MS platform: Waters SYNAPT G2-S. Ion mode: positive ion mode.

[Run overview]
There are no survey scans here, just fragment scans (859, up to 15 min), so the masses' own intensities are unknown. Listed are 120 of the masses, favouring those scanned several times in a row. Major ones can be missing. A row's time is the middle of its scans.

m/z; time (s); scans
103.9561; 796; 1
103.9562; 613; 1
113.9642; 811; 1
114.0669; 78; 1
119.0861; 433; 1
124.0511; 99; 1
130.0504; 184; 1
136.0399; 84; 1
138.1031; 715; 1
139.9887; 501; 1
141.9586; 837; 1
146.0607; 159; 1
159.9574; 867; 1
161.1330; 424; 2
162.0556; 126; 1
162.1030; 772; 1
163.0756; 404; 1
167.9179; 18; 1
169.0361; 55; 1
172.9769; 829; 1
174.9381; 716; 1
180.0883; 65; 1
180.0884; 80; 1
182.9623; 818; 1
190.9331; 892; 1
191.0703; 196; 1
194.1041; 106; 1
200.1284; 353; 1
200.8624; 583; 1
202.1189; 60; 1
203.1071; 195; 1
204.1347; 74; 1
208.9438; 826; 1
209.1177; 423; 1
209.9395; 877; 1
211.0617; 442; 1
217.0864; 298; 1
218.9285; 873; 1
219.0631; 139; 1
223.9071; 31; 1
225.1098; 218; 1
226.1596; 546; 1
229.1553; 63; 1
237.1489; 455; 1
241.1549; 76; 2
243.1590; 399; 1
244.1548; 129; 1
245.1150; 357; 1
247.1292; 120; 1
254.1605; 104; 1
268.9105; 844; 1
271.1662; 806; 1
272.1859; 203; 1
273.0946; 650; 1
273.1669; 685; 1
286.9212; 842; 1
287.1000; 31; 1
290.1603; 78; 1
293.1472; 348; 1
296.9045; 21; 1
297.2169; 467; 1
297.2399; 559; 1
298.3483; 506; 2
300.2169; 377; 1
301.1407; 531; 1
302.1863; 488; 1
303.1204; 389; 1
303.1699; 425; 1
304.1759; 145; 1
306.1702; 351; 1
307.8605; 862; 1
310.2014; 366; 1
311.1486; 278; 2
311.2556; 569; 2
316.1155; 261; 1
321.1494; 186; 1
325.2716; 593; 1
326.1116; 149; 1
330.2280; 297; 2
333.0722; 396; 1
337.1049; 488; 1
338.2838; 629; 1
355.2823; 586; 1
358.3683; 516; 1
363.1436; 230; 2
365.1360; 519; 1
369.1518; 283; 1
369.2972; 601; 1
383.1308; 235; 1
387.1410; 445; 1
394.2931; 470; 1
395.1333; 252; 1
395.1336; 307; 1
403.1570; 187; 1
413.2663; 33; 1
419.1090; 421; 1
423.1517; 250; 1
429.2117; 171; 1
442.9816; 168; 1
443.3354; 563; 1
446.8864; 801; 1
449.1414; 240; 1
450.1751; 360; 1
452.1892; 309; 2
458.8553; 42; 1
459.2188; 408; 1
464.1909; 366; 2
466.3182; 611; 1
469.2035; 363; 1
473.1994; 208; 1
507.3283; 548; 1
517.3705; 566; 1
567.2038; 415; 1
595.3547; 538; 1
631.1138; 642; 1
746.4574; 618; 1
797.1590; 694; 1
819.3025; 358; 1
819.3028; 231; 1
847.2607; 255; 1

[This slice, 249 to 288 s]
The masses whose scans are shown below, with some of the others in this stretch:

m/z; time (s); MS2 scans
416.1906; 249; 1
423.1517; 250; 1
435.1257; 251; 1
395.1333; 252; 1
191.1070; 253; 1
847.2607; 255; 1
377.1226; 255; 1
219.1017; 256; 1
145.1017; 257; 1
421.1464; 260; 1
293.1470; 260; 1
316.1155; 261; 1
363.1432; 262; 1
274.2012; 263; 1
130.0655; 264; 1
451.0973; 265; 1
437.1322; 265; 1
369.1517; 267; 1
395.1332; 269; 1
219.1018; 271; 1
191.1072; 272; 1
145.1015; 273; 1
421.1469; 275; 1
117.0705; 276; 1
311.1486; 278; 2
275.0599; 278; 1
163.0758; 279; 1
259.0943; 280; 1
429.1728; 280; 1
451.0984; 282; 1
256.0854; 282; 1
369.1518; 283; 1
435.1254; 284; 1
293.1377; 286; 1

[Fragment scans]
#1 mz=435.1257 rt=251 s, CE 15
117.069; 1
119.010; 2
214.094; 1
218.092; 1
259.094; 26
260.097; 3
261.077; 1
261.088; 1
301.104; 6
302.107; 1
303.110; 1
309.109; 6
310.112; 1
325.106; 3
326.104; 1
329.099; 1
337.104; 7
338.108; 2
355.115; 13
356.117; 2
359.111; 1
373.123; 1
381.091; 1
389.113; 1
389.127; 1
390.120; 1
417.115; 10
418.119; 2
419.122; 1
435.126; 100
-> Likely formula C19H24O10 ([M+Na]+, ion C19H24NaO10+). A better scan would help confirm this. (p = 0.71).
Peaks: 435.126 C19H24NaO10+ precursor; 417.115 C19H22NaO9+ (loss of H2O); 355.115 C18H20NaO6+ (loss of CH4O4); 325.106 C17H18NaO5+; 309.109 C17H18NaO4+; 301.104 C15H18NaO5+; 259.094 C13H16NaO4+; 119.010 C5H4NaO2+; 117.069 C9H9+

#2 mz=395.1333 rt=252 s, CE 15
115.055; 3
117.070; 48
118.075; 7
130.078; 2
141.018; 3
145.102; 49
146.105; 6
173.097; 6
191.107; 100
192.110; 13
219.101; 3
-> Likely formula C19H22O9 ([M+H]+, ion C19H23O9+). (p = 0.71).
Peaks: 191.107 C12H15O2+; 173.097 C12H13O+; 145.102 C11H13+; 117.070 C9H9+

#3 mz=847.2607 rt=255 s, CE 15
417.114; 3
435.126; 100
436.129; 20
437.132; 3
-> Tentative composition C38H48NaO20+. Another ion of the same compound would help confirm this. (p = 0.63)

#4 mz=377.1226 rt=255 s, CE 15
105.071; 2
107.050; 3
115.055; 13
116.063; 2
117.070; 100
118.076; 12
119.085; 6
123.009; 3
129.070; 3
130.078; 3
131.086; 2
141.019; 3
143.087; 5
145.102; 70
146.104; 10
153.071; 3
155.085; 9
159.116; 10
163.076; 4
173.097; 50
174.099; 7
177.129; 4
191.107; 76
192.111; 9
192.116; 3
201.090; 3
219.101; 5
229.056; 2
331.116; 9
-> Appears at about the same time as scan 2, and the two masses fit one molecule, C19H22O9, as [M+H]+ there and [M+H-H2O]+ here. The ion is then C19H21O8+.
Peaks: 331.116 C18H19O6+ (loss of CH2O2); 219.101 C13H15O3+; 191.107 C12H15O2+; 173.097 C12H13O+; 159.116 C12H15+; 155.085 C12H11+; 145.102 C11H13+; 143.087 C11H11+; 119.085 C9H11+; 117.070 C9H9+; 115.055 C9H7+

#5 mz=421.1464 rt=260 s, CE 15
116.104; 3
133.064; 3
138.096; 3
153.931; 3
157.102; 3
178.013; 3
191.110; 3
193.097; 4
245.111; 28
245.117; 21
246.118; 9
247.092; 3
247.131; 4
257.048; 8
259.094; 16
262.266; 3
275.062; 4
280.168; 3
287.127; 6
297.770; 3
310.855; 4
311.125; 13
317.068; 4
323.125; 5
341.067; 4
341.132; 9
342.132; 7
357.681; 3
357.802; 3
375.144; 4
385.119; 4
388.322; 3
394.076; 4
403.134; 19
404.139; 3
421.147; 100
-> Tentative composition C19H26NaO9+. A better scan would help confirm this.

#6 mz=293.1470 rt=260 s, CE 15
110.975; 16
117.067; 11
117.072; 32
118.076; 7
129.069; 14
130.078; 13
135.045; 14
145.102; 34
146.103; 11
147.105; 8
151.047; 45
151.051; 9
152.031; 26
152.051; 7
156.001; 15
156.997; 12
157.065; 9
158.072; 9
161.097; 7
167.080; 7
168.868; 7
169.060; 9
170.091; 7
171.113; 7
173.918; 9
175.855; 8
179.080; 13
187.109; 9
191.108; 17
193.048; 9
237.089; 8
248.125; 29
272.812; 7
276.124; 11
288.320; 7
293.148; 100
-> Likely formula C13H22N2O4 ([M+Na]+, ion C13H22N2NaO4+). (p = 0.90). Likely class: Carboxylic acids and derivatives. A better scan would help confirm this.
Peaks: 293.148 C13H22N2NaO4+ precursor; 248.125 C12H19NNaO3+ (loss of CH3NO); 193.048 C8H10NaO4+; 191.108 C12H15O2+; 169.060 C7H9N2O3+; 161.097 C11H13O+; 157.065 C11H9O+; 152.031 C5H7NNaO3+; 151.047 C5H8N2NaO2+; 145.102 C11H13+; 135.045 C8H7O2+; 129.069 C10H9+

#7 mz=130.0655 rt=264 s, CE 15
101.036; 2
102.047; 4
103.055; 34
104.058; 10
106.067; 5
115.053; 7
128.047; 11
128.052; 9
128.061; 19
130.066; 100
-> Ion formula C9H8N+; adduct and structure open. A better scan would help confirm this.

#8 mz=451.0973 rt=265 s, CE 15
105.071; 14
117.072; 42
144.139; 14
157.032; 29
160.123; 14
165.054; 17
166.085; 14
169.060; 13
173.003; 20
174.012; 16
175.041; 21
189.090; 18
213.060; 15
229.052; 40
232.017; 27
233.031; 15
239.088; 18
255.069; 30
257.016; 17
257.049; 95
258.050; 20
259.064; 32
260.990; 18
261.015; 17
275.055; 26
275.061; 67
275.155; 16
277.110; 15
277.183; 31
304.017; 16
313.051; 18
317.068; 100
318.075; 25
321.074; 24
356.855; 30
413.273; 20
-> Tentative composition C19H24KO10+. Another ion of the same compound would help confirm this.

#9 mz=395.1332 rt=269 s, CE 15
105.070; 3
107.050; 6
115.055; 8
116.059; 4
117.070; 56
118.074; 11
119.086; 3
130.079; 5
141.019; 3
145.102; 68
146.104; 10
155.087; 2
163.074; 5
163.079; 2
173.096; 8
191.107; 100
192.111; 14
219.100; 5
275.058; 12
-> Likely formula C19H22O9 ([M+H]+, ion C19H23O9+). (p = 0.71).
Peaks: 275.058 C14H11O6+; 219.100 C13H15O3+; 191.107 C12H15O2+; 173.096 C12H13O+; 163.074 C10H11O2+; 145.102 C11H13+; 117.070 C9H9+; 115.055 C9H7+; 107.050 C7H7O+

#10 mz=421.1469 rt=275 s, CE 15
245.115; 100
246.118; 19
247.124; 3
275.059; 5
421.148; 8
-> Likely formula C19H26O9 ([M+Na]+, ion C19H26NaO9+). (p = 0.80).
Peaks: 421.148 C19H26NaO9+ precursor; 245.115 C13H18NaO3+

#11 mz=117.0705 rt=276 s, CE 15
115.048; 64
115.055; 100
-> Tentative composition C9H9+. Possibly formed in the source.

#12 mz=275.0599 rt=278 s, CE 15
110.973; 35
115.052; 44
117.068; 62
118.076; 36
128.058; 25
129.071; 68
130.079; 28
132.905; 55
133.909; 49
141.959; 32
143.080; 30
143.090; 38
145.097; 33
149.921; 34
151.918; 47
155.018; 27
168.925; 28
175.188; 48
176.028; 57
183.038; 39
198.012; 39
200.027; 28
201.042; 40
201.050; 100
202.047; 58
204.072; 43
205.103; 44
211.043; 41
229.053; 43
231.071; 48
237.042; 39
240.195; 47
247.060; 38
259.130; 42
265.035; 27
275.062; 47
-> Mass differences fit CO2 to 231.071, CH2O2 + H2O to 211.043, C2H5NO2 to 200.027. Low-mass fragments fit 129.071 C10H9+.

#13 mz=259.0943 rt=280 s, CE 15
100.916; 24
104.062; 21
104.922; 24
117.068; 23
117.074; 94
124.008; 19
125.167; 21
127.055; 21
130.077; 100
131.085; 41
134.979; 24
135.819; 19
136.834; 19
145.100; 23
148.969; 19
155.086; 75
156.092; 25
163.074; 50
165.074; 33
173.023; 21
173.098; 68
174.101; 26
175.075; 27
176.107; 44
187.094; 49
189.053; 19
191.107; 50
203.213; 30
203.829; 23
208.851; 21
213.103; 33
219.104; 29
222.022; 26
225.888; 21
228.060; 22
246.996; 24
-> Tentative composition C13H16NaO4+. Another ion of the same compound would help confirm this. Some main peaks are unassigned, so the spectrum may be mixed.

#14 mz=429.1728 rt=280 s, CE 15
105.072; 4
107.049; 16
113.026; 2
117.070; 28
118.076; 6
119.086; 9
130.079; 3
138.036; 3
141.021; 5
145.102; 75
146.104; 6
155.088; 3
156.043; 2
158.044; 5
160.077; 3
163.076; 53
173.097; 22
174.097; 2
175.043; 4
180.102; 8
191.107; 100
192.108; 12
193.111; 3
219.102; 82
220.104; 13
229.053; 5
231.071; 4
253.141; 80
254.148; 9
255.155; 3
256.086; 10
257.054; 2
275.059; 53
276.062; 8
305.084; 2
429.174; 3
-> Ion formula C18H30NaO10+; adduct and structure open. A better scan would help confirm this. (p = 0.96).
Peaks: 429.174 C18H30NaO10+ precursor; 253.141 C12H22NaO4+; 231.071 C6H15O9+; 219.102 C13H15O3+; 191.107 C12H15O2+; 173.097 C12H13O+; 163.076 C10H11O2+; 145.102 C11H13+; 119.086 C9H11+; 117.070 C9H9+; 107.049 C7H7O+

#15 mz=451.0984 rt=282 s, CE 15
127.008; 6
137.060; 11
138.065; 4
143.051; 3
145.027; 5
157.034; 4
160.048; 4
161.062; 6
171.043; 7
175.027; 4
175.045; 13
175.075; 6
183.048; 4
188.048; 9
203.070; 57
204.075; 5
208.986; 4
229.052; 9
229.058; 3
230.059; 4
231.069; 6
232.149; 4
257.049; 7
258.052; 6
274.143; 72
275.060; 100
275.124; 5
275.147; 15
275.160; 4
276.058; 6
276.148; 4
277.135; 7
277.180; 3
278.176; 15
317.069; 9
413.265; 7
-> Ion formula C19H24KO10+; adduct and structure open. Another ion of the same compound would help confirm this.

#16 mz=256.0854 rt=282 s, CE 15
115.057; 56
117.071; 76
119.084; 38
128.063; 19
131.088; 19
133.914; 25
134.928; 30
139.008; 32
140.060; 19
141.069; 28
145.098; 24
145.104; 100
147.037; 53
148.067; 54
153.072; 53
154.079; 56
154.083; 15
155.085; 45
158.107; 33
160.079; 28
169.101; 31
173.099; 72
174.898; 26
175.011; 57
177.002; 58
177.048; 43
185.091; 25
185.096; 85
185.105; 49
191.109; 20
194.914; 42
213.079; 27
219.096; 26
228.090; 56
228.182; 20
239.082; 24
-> Mass differences fit CO to 228.090, HNCO to 213.079. Low-mass fragments fit 117.071 C9H9+.

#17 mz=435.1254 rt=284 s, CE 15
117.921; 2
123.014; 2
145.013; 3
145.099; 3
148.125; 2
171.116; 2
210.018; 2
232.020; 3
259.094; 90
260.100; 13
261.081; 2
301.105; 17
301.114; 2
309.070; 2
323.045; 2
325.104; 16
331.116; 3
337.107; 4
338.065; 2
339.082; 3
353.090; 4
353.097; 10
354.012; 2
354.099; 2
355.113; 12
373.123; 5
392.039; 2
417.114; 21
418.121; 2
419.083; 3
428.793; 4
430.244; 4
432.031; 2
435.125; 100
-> Likely formula C19H24O10 ([M+Na]+, ion C19H24NaO10+). Another ion of the same compound would help confirm this. (p = 0.73).
Peaks: 435.125 C19H24NaO10+ precursor; 417.114 C19H22NaO9+ (loss of H2O); 355.113 C18H20NaO6+ (loss of CH4O4); 353.090 C16H17O9+ (loss of C3H7NaO); 325.104 C17H18NaO5+; 301.105 C15H18NaO5+; 259.094 C13H16NaO4+

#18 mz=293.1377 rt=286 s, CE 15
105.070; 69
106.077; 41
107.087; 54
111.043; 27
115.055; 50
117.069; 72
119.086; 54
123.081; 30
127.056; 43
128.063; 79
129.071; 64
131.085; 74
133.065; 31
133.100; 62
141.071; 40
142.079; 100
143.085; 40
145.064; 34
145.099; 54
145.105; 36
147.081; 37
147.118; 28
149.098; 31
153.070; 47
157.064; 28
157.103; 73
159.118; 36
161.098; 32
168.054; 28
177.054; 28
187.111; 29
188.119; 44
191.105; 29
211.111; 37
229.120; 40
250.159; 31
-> Likely formula C16H20O5 ([M+H]+, ion C16H21O5+). (p = 0.71).
Peaks: 229.120 C15H17O2+ (loss of CH2O2 + H2O); 211.111 C15H15O+; 191.105 C12H15O2+; 187.111 C13H15O+; 177.054 C10H9O3+; 159.118 C12H15+; 157.064 C11H9O+; 153.070 C12H9+; 149.098 C10H13O+; 147.081 C10H11O+; 145.064 C10H9O+; 141.071 C11H9+; 133.100 C10H13+; 133.065 C9H9O+; 131.085 C10H11+; 129.071 C10H9+; 127.056 C10H7+; 123.081 C8H11O+; 119.086 C9H11+; 117.069 C9H9+; 115.055 C9H7+; 111.043 C6H7O2+; 107.087 C8H11+; 105.070 C8H9+
Possible structures for C16H20O5 [M+H]+ (probability): CC1C2(C)C(=O)OCC2(C)C23CC4OC4(C)C12CC(=O)O3 0.26; C#CC1C(=O)OC2OC3(C)CCC4C(C)CCC1C24OO3 0.06; C=C1C(=O)OC2C1CCC(C)C13OCOC1CC(=O)C23C 0.04; something else 0.64

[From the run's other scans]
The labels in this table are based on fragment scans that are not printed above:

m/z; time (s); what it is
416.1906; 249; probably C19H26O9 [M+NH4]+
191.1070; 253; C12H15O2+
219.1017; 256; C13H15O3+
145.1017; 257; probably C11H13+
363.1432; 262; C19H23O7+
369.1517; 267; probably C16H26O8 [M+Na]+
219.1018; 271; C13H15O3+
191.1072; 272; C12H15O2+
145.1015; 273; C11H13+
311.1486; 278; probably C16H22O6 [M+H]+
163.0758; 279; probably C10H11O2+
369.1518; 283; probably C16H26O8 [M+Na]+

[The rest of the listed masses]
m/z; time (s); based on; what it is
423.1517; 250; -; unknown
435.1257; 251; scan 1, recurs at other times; probably C19H24O10 [M+Na]+ (perhaps background, or a peak's tail)
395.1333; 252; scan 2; probably C19H22O9 [M+H]+
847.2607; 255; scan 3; tentatively C38H48NaO20+
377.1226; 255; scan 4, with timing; probably [M+H-H2O]+ of the molecule that gives 395.1333 (C19H22O9)
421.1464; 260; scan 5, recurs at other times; tentatively C19H26NaO9+ (perhaps background, or a peak's tail)
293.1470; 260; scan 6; probably C13H22N2O4 [M+Na]+
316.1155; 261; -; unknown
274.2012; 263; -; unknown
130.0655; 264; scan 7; probably C9H8N+
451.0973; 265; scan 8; tentatively C19H24KO10+
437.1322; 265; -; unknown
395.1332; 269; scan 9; probably C19H22O9 [M+H]+
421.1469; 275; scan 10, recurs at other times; probably C19H26O9 [M+Na]+ (perhaps background, or a peak's tail)
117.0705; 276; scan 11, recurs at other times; tentatively C9H9+ (perhaps background, or a peak's tail)
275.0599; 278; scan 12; unknown
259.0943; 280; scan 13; tentatively C13H16NaO4+ (the spectrum may be mixed)
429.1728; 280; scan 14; probably C18H30NaO10+
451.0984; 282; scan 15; probably C19H24KO10+
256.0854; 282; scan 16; unknown
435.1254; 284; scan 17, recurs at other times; probably C19H24O10 [M+Na]+ (perhaps background, or a peak's tail)
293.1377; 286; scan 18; probably C16H20O5 [M+H]+

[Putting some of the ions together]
- At 252 s, 2 masses probably come from one molecule, C19H22O9: 395.1333 [M+H]+ and 377.1226 [M+H-H2O]+.